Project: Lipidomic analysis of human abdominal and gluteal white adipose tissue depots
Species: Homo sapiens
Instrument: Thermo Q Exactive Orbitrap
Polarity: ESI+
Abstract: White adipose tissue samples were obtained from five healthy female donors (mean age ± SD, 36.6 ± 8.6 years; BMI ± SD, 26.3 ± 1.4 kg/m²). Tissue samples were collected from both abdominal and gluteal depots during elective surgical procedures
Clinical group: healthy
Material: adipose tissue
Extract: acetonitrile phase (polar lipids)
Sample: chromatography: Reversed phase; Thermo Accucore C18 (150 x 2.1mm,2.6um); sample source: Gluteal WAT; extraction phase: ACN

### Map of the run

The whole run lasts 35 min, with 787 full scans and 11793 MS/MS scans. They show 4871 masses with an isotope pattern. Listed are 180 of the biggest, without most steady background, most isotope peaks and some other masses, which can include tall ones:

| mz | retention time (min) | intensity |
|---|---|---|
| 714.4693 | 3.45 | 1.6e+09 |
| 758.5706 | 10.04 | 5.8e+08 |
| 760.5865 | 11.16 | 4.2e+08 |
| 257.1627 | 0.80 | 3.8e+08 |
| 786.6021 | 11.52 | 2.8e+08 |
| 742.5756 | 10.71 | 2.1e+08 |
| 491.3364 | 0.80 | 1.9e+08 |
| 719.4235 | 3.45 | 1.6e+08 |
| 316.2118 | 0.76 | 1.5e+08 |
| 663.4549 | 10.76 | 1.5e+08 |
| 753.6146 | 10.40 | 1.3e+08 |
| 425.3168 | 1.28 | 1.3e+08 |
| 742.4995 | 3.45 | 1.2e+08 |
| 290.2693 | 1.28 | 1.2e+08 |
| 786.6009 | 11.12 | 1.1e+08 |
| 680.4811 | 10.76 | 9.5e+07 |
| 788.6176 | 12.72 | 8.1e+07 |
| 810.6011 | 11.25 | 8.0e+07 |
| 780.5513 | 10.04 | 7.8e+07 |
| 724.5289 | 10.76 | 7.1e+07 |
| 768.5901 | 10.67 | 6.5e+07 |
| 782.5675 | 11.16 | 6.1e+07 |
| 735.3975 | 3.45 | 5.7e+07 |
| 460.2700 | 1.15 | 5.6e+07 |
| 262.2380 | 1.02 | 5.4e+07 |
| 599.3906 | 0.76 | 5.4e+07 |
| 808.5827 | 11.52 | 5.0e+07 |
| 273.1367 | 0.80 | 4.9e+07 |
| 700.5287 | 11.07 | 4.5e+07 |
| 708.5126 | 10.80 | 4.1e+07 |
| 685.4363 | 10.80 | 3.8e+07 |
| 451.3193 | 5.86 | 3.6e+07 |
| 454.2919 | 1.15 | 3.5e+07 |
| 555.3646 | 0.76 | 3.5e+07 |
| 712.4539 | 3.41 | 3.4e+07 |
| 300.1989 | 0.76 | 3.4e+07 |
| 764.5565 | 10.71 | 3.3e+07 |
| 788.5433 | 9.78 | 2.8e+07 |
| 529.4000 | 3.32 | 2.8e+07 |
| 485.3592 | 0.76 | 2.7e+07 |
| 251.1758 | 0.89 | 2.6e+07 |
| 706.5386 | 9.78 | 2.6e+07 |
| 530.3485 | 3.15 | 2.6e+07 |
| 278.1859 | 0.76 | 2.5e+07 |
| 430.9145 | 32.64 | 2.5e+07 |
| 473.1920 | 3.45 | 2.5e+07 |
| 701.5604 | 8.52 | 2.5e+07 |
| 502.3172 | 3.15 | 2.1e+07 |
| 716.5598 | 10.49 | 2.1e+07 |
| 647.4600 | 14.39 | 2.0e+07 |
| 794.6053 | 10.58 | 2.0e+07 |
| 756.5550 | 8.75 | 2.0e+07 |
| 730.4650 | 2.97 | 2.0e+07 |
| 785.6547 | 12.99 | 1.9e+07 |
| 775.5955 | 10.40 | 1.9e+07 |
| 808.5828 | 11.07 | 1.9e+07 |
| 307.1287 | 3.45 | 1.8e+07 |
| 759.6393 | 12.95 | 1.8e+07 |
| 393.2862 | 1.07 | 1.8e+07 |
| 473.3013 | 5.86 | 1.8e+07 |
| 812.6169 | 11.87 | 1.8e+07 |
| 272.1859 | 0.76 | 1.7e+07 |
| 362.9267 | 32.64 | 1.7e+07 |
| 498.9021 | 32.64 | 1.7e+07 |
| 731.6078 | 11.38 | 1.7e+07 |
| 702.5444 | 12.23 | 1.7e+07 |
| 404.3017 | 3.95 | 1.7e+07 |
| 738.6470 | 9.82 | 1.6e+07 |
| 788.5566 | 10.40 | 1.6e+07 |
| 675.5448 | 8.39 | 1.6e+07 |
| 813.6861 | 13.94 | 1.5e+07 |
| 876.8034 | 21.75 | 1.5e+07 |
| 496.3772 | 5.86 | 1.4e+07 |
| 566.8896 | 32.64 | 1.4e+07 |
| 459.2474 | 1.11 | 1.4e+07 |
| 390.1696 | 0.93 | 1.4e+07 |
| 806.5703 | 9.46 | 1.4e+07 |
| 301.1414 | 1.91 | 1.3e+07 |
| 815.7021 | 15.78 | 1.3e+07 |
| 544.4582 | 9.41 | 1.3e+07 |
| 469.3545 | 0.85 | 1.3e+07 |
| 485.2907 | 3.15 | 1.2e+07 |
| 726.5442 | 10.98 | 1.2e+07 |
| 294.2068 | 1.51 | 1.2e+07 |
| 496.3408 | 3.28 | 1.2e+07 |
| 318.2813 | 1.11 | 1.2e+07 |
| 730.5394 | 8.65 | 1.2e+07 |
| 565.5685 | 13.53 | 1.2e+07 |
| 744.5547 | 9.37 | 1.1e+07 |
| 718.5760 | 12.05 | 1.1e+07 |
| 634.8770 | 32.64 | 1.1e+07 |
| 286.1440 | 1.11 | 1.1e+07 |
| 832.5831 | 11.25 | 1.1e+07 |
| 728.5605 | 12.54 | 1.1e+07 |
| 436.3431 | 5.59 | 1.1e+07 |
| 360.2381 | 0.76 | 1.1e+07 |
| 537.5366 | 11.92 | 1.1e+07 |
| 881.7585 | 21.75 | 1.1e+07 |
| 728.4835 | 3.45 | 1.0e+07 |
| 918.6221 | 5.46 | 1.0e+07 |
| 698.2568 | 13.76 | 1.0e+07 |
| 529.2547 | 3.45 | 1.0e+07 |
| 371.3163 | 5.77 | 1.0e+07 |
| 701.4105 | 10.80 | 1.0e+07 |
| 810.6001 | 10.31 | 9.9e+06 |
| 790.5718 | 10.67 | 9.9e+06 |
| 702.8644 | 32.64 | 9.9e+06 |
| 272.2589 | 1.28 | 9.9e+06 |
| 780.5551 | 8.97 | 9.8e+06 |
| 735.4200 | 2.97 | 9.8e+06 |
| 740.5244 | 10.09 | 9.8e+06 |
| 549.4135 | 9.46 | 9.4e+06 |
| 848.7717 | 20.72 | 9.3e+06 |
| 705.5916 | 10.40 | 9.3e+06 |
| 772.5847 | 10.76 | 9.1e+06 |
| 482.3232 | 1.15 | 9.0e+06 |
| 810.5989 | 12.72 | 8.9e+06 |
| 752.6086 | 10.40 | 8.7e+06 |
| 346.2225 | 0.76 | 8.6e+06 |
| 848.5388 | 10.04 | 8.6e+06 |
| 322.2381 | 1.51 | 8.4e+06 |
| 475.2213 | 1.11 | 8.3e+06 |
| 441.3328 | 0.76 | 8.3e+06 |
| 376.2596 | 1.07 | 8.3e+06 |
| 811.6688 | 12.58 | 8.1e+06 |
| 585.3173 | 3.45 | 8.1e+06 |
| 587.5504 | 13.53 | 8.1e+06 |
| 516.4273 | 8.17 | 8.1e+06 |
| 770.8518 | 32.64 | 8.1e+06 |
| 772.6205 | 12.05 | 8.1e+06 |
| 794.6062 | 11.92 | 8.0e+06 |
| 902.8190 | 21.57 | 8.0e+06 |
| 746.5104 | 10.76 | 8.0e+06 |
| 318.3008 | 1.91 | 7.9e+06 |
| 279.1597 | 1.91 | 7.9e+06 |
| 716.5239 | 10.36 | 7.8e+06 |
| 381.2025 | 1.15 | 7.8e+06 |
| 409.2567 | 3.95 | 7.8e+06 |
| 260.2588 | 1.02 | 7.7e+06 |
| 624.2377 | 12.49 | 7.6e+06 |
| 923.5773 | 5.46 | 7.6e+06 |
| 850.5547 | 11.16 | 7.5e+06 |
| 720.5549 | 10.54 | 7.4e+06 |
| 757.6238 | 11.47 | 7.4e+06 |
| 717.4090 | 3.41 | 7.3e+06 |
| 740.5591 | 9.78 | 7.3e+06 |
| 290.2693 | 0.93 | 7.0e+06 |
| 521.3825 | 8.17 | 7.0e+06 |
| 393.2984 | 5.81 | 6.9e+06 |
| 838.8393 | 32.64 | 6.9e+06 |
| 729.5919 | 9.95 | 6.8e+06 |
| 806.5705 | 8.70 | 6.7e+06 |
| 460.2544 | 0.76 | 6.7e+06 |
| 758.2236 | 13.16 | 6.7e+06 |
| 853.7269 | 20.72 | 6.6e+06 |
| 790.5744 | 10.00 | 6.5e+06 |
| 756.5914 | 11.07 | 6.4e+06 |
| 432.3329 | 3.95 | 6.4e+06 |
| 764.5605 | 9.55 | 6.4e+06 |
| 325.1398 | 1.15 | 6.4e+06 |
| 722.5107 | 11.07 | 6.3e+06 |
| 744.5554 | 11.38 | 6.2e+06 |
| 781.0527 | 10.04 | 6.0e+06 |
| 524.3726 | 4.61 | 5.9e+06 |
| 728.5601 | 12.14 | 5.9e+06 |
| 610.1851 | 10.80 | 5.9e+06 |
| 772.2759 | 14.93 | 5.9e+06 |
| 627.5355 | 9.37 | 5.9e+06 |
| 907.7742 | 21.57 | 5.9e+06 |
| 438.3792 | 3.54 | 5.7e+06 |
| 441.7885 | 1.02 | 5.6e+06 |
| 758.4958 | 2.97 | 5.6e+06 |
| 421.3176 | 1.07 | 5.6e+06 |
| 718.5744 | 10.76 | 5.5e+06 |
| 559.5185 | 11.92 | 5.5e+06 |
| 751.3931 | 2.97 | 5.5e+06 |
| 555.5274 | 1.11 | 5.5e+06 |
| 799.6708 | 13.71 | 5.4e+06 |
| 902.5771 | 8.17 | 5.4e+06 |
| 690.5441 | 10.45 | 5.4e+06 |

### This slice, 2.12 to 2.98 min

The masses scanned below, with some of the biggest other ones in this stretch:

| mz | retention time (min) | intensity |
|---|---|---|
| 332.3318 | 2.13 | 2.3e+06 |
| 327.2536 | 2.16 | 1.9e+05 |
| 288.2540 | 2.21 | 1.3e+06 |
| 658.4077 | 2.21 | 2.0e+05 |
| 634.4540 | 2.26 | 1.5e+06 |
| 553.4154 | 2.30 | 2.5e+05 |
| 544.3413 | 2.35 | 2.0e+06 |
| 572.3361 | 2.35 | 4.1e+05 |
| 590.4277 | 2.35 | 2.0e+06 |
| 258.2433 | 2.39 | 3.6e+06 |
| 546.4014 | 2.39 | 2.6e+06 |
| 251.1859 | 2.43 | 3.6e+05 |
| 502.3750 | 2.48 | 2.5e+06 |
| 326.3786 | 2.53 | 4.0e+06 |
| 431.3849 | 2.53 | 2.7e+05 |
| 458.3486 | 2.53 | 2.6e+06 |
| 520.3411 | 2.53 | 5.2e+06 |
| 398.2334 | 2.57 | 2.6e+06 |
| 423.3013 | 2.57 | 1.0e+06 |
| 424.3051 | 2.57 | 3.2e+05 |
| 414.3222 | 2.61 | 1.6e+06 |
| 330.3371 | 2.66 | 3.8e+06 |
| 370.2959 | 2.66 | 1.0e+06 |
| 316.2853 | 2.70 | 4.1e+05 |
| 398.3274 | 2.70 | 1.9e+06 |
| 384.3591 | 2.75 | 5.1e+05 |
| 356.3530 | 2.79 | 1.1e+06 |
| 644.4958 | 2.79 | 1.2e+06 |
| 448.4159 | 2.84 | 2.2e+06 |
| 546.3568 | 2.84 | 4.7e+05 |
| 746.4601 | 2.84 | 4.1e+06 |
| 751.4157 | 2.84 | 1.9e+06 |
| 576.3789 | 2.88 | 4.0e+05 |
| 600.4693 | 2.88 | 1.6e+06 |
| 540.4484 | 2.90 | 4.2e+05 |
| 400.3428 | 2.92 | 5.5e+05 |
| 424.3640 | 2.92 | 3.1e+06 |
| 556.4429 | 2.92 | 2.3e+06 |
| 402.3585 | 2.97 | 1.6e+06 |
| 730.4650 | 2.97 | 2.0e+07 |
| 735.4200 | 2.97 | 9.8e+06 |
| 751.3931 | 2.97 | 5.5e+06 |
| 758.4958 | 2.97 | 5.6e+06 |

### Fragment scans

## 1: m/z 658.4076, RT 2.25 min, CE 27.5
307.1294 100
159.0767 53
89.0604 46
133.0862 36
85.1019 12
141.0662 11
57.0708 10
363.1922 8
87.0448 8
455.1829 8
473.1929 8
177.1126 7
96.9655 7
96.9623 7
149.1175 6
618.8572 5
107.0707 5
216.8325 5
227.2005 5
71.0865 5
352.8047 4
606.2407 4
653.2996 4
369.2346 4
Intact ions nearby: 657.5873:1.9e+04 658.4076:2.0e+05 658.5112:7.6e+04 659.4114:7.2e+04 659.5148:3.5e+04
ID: Tentatively CCc1cc(CCC(=O)OCCNC(=O)C(=O)NCCOC(=O)CCc2cc(CC)c(O)c(C(C)(C)C)c2)cc(C(C)(C)C)c1O or a related isomer (C36H52N2O8, [M+NH4]+).
Peaks:
- 57.0708 = C4H9+
- 71.0865 = C5H11+
- 85.1019 = C6H13+
- 87.0448 = C4H7O2+
- 107.0707 = C4H11O3+
- 141.0662 = C6H9N2O2+
- 149.1175 = C7H17O3+
- 159.0767 = C6H11N2O3+
- 307.1294 = C15H19N2O5+
- 363.1922 = C19H27N2O5+
- 473.1929 = C24H29N2O8+

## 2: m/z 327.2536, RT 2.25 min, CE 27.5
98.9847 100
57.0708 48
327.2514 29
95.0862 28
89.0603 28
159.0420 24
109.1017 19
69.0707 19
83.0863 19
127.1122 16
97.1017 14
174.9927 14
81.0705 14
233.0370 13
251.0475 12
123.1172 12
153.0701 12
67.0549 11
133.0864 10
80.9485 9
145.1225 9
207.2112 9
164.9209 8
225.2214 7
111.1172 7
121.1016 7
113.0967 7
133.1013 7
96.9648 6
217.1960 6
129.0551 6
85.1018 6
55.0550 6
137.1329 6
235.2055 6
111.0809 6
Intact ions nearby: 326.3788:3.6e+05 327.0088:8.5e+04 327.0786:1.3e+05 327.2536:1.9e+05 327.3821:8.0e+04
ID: Ion formula probably C19H35O4+. The spectrum may be mixed.
Peaks:
- 55.0550 = C4H7+
- 57.0708 = C4H9+
- 67.0549 = C5H7+
- 69.0707 = C5H9+
- 81.0705 = C6H9+
- 83.0863 = C6H11+
- 85.1018 = C6H13+
- 95.0862 = C7H11+
- 97.1017 = C7H13+
- 109.1017 = C8H13+
- 111.0809 = C7H11O+
- 111.1172 = C8H15+
- 113.0967 = C7H13O+
- 121.1016 = C9H13+
- 123.1172 = C9H15+
- 127.1122 = C8H15O+
- 129.0551 = C6H9O3+
- 133.1013 = C10H13+
- 137.1329 = C10H17+
- 145.1225 = C8H17O2+
- 207.2112 = C15H27+
- 217.1960 = C16H25+
- 225.2214 = C15H29O+
- 327.2514 = C19H35O4+ (precursor)

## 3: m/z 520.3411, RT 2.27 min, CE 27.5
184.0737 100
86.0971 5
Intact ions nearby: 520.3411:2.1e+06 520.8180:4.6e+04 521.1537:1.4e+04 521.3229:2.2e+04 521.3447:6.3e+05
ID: Probably LPC 18:2, C26H50NO7P, as [M+H]+.
Peaks:
- 86.0971 = C5H12N+
- 184.0737 = C5H15NO4P+

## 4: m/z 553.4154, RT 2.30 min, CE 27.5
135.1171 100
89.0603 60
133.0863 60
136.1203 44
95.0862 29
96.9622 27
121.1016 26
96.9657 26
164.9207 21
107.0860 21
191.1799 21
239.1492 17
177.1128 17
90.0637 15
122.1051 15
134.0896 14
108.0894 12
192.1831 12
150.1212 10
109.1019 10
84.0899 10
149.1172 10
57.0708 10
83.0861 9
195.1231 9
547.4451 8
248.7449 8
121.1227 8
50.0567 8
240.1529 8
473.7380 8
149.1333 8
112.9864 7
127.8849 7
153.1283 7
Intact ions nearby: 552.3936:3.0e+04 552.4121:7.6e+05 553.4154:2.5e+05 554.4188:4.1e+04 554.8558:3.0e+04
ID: Fragments with one fitting formula: 153.1283 C10H17O+, 149.1333 C11H17+, 135.1171 C10H15+, 133.0863 C6H13O3+, 121.1016 C9H13+, 109.1019 C8H13+, 107.0860 C8H11+, 95.0862 C7H11+, 89.0603 C4H9O2+, 83.0861 C6H11+.

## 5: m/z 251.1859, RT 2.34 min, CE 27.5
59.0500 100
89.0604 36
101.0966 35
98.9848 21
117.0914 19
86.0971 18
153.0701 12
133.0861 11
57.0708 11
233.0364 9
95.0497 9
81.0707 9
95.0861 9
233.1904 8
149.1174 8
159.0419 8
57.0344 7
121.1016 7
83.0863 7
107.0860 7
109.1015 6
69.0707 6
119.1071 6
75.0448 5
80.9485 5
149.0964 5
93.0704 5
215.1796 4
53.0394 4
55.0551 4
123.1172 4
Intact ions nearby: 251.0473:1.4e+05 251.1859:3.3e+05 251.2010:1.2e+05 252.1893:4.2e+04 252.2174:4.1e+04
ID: Fragments with one fitting formula: 149.1174 C7H17O3+, 133.0861 C6H13O3+, 119.1071 C6H15O2+, 117.0914 C6H13O2+, 101.0966 C6H13O+, 89.0604 C4H9O2+, 86.0971 C5H12N+, 75.0448 C3H7O2+. The spectrum may be mixed.

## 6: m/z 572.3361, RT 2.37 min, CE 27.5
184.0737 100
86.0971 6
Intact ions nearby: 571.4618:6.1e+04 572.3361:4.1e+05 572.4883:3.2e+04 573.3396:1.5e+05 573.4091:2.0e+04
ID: Tentative formulas, best first: C29H51NO8P+, score 0.60. If right, neutral C29H50NO8P, [M+H]+. Under C29H51NO8P+: fragment formulas: 184.0737 C5H15NO4P+, 86.0971 C5H12N+.

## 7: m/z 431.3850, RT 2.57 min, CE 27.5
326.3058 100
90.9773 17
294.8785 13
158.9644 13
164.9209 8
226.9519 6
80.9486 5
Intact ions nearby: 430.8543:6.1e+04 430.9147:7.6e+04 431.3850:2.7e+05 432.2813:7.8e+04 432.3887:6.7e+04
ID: Tentative formulas, best first: C24H51N2O4+, score 0.15.

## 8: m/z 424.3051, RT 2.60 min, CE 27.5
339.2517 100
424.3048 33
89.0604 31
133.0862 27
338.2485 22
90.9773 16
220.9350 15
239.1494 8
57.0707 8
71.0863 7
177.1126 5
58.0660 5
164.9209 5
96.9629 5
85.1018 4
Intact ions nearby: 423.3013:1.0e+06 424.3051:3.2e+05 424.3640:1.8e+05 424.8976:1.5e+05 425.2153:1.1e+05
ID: Fragments with one fitting formula: 133.0862 C6H13O3+, 89.0604 C4H9O2+, 71.0863 C5H11+.

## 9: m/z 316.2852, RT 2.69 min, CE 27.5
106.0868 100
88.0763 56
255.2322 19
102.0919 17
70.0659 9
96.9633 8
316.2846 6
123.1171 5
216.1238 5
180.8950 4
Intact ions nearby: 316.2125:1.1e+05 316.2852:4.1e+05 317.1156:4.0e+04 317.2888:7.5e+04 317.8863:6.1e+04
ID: [M+H]+ of C18H37NO3; probably N,N-bis(2-hydroxyethyl)tetradecanamide, CCCCCCCCCCCCCC(=O)N(CCO)CCO or a near isomer.
Peaks:
- 70.0659 = C4H8N+
- 88.0763 = C4H10NO+
- 102.0919 = C5H12NO+
- 106.0868 = C4H12NO2+
- 123.1171 = C9H15+
- 255.2322 = C16H31O2+ loss of C2H7NO
- 316.2846 = C18H38NO3+ (precursor)

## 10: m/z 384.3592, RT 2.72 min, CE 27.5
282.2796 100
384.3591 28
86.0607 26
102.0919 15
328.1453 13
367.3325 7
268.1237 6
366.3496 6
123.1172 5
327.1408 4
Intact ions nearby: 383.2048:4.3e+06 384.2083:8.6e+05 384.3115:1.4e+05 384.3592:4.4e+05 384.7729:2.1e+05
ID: Ion C22H46N3O2+, likely [M+H]+ of C22H45N3O2; structure open. The spectrum may be mixed.
Candidates for C22H45N3O2 [M+H]+, with the chance of each:
- CCCCCCCCCCCCCCCC(=O)NCCNCCNC(C)=O (in silico) (0.23)
- none of these (0.77)
Peaks:
- 86.0607 = C4H8NO+
- 102.0919 = C5H12NO+
- 123.1172 = C9H15+
- 282.2796 = C18H36NO+
- 366.3496 = C22H44N3O+ loss of H2O
- 367.3325 = C22H43N2O2+ loss of NH3
- 384.3591 = C22H46N3O2+ (precursor)

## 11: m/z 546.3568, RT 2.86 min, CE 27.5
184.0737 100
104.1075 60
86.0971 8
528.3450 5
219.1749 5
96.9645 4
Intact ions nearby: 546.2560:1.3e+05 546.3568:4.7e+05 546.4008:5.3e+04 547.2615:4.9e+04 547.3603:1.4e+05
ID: [M+H]+ of LPC 20:3, C28H52NO7P (rule-based lipid annotation). The chain is known only by its carbons and double bonds.
Peaks:
- 86.0971 = C5H12N+
- 104.1075 = C5H14NO+
- 184.0737 = C5H15NO4P+
- 219.1749 = C15H23O+

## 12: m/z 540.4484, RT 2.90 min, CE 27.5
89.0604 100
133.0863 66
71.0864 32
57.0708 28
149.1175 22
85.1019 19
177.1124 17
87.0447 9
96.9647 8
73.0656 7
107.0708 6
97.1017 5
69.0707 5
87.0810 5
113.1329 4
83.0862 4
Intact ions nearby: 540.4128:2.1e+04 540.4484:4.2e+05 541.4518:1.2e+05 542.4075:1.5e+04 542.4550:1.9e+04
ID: Tentatively CCCCCCCCCCCCCCOCCOCCOCCOCCOCCOCCOCCO or a related isomer (C28H58O8, [M+NH4]+).
Candidates for C28H58O8 [M+NH4]+, with the chance of each:
- CCCCCCCCCCCCCCOCCOCCOCCOCCOCCOCCOCCO (0.32)
- none of these (0.68)
Peaks:
- 57.0708 = C4H9+
- 69.0707 = C5H9+
- 71.0864 = C5H11+
- 73.0656 = C4H9O+
- 83.0862 = C6H11+
- 85.1019 = C6H13+
- 87.0447 = C4H7O2+
- 87.0810 = C5H11O+
- 97.1017 = C7H13+
- 107.0708 = C4H11O3+
- 113.1329 = C8H17+
- 149.1175 = C7H17O3+

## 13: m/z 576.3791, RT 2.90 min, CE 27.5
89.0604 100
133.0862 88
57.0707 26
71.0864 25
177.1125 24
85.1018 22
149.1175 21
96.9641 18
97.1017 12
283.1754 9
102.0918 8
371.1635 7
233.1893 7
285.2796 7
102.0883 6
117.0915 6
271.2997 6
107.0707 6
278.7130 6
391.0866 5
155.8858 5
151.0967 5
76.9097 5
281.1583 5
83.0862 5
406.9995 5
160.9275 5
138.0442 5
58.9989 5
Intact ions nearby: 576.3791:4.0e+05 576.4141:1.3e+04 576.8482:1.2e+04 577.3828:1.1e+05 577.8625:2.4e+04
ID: Tentatively CCCCCCCCCCCCCCOCCOCCOCCOCCOCCOCCOS(=O)(=O)O or a related isomer (C26H54O10S, [M+NH4]+). Likely class: Organic sulfuric acids and derivatives.
Peaks:
- 57.0707 = C4H9+
- 71.0864 = C5H11+
- 83.0862 = C6H11+
- 85.1018 = C6H13+
- 89.0604 = C4H9O2+
- 97.1017 = C7H13+
- 107.0707 = C4H11O3+
- 117.0915 = C6H13O2+
- 133.0862 = C6H13O3+
- 149.1175 = C7H17O3+
- 151.0967 = C6H15O4+
- 177.1125 = C8H17O4+
- 281.1583 = C16H25O2S+
- 283.1754 = C12H27O7+
- 285.2796 = C18H37O2+

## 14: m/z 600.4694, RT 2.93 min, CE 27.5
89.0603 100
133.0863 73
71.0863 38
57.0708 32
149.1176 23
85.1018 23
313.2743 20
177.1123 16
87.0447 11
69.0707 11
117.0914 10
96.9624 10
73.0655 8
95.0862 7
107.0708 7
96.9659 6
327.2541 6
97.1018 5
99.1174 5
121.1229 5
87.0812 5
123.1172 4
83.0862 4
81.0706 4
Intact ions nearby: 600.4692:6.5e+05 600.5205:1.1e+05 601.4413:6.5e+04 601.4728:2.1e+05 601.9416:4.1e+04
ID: Formula C30H62O10, ion [M+NH4]+. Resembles Polidocanol (CCCCCCCCCCCCOCCOCCOCCOCCOCCOCCOCCOCCOCCO) but not peak for peak; possibly an isomer. The spectrum does not place double bonds or branches.
Peaks:
- 57.0708 = C4H9+
- 69.0707 = C5H9+
- 71.0863 = C5H11+
- 73.0655 = C4H9O+
- 83.0862 = C6H11+
- 85.1018 = C6H13+
- 87.0447 = C4H7O2+
- 89.0603 = C4H9O2+
- 97.1018 = C7H13+
- 99.1174 = C7H15+
- 107.0708 = C4H11O3+
- 117.0914 = C6H13O2+
- 133.0863 = C6H13O3+
- 177.1123 = C8H17O4+

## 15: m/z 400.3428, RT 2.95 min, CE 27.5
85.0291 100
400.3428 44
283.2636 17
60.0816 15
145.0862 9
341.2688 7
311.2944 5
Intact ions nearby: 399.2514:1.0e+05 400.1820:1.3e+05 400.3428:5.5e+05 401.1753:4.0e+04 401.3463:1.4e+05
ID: [M+H]+ of CAR 16:0, C23H45NO4 (rule-based lipid annotation).
Peaks:
- 60.0816 = C3H10N+
- 85.0291 = C4H5O2+
- 145.0862 = C7H13O3+
- 283.2636 = C18H35O2+
- 400.3428 = C23H46NO4+ (precursor)

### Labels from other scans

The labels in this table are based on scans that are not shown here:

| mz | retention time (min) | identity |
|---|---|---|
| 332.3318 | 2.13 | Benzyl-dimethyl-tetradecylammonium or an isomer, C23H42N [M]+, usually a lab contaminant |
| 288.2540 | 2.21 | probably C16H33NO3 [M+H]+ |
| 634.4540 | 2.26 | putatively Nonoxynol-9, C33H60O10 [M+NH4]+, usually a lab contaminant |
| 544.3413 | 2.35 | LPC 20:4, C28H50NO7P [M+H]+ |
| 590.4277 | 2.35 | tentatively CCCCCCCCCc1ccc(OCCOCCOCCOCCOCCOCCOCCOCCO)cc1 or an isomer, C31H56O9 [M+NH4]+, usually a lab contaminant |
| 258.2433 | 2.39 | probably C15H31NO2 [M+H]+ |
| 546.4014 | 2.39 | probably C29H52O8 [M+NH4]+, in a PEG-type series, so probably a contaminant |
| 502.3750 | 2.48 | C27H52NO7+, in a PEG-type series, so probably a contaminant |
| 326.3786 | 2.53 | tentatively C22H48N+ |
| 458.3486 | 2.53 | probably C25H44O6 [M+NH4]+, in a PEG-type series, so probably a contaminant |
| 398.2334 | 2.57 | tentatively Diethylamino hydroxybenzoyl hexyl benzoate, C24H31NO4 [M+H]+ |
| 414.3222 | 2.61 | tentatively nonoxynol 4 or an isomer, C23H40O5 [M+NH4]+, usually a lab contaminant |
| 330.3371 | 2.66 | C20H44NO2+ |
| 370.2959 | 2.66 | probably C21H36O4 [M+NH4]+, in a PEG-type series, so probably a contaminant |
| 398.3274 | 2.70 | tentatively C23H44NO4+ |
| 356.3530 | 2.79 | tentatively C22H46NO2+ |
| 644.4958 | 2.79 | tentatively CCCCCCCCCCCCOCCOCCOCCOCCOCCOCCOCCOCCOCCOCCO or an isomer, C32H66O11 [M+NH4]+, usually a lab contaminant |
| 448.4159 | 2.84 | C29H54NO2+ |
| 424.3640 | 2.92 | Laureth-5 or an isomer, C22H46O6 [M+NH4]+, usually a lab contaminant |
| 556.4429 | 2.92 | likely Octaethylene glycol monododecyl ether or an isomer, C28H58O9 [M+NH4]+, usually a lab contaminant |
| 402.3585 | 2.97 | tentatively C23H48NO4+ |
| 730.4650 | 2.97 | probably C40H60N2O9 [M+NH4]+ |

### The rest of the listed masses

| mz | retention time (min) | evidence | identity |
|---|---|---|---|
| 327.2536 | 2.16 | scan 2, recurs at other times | tentatively C19H35O4+ (the spectrum may be mixed) (perhaps background, or a peak's tail) |
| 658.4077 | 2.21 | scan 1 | tentatively CCc1cc(CCC(=O)OCCNC(=O)C(=O)NCCOC(=O)CCc2cc(CC)c(O)c(C(C)(C)C)c2)cc(C(C)(C)C)c1O or an isomer, C36H52N2O8 [M+NH4]+, usually a lab contaminant |
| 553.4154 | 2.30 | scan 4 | unknown |
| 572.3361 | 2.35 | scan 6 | unknown |
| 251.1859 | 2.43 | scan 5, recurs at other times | unknown (perhaps background, or a peak's tail) |
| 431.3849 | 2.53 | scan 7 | unknown |
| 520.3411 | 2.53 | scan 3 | likely LPC 18:2, C26H50NO7P [M+H]+ |
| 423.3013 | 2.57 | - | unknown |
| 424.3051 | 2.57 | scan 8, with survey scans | probably an isotope peak of 423.3013 |
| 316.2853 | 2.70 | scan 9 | likely N,N-bis(2-hydroxyethyl)tetradecanamide or an isomer, C18H37NO3 [M+H]+, usually a lab contaminant |
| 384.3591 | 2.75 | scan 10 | probably C22H45N3O2 [M+H]+ (the spectrum may be mixed) |
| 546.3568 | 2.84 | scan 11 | LPC 20:3, C28H52NO7P [M+H]+ |
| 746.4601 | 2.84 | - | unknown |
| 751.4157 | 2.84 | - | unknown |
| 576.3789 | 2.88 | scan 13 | tentatively CCCCCCCCCCCCCCOCCOCCOCCOCCOCCOCCOS(=O)(=O)O or an isomer, C26H54O10S [M+NH4]+, usually a lab contaminant |
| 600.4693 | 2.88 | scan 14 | tentatively Polidocanol or an isomer, C30H62O10 [M+NH4]+, usually a lab contaminant |
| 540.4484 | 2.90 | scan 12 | tentatively CCCCCCCCCCCCCCOCCOCCOCCOCCOCCOCCOCCO or an isomer, C28H58O8 [M+NH4]+, usually a lab contaminant |
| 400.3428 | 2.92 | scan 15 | CAR 16:0, C23H45NO4 [M+H]+ |
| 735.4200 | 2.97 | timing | probably [M+Na]+ of the molecule that gives 730.4650 (C40H60N2O9) |
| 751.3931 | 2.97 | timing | probably [M+K]+ of the molecule that gives 730.4650 (C40H60N2O9) |
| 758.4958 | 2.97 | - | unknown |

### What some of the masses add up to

- At 2.97 min, 3 masses probably come from one molecule, C40H60N2O9: 730.4650 [M+NH4]+, 735.4200 [M+Na]+ and 751.3931 [M+K]+.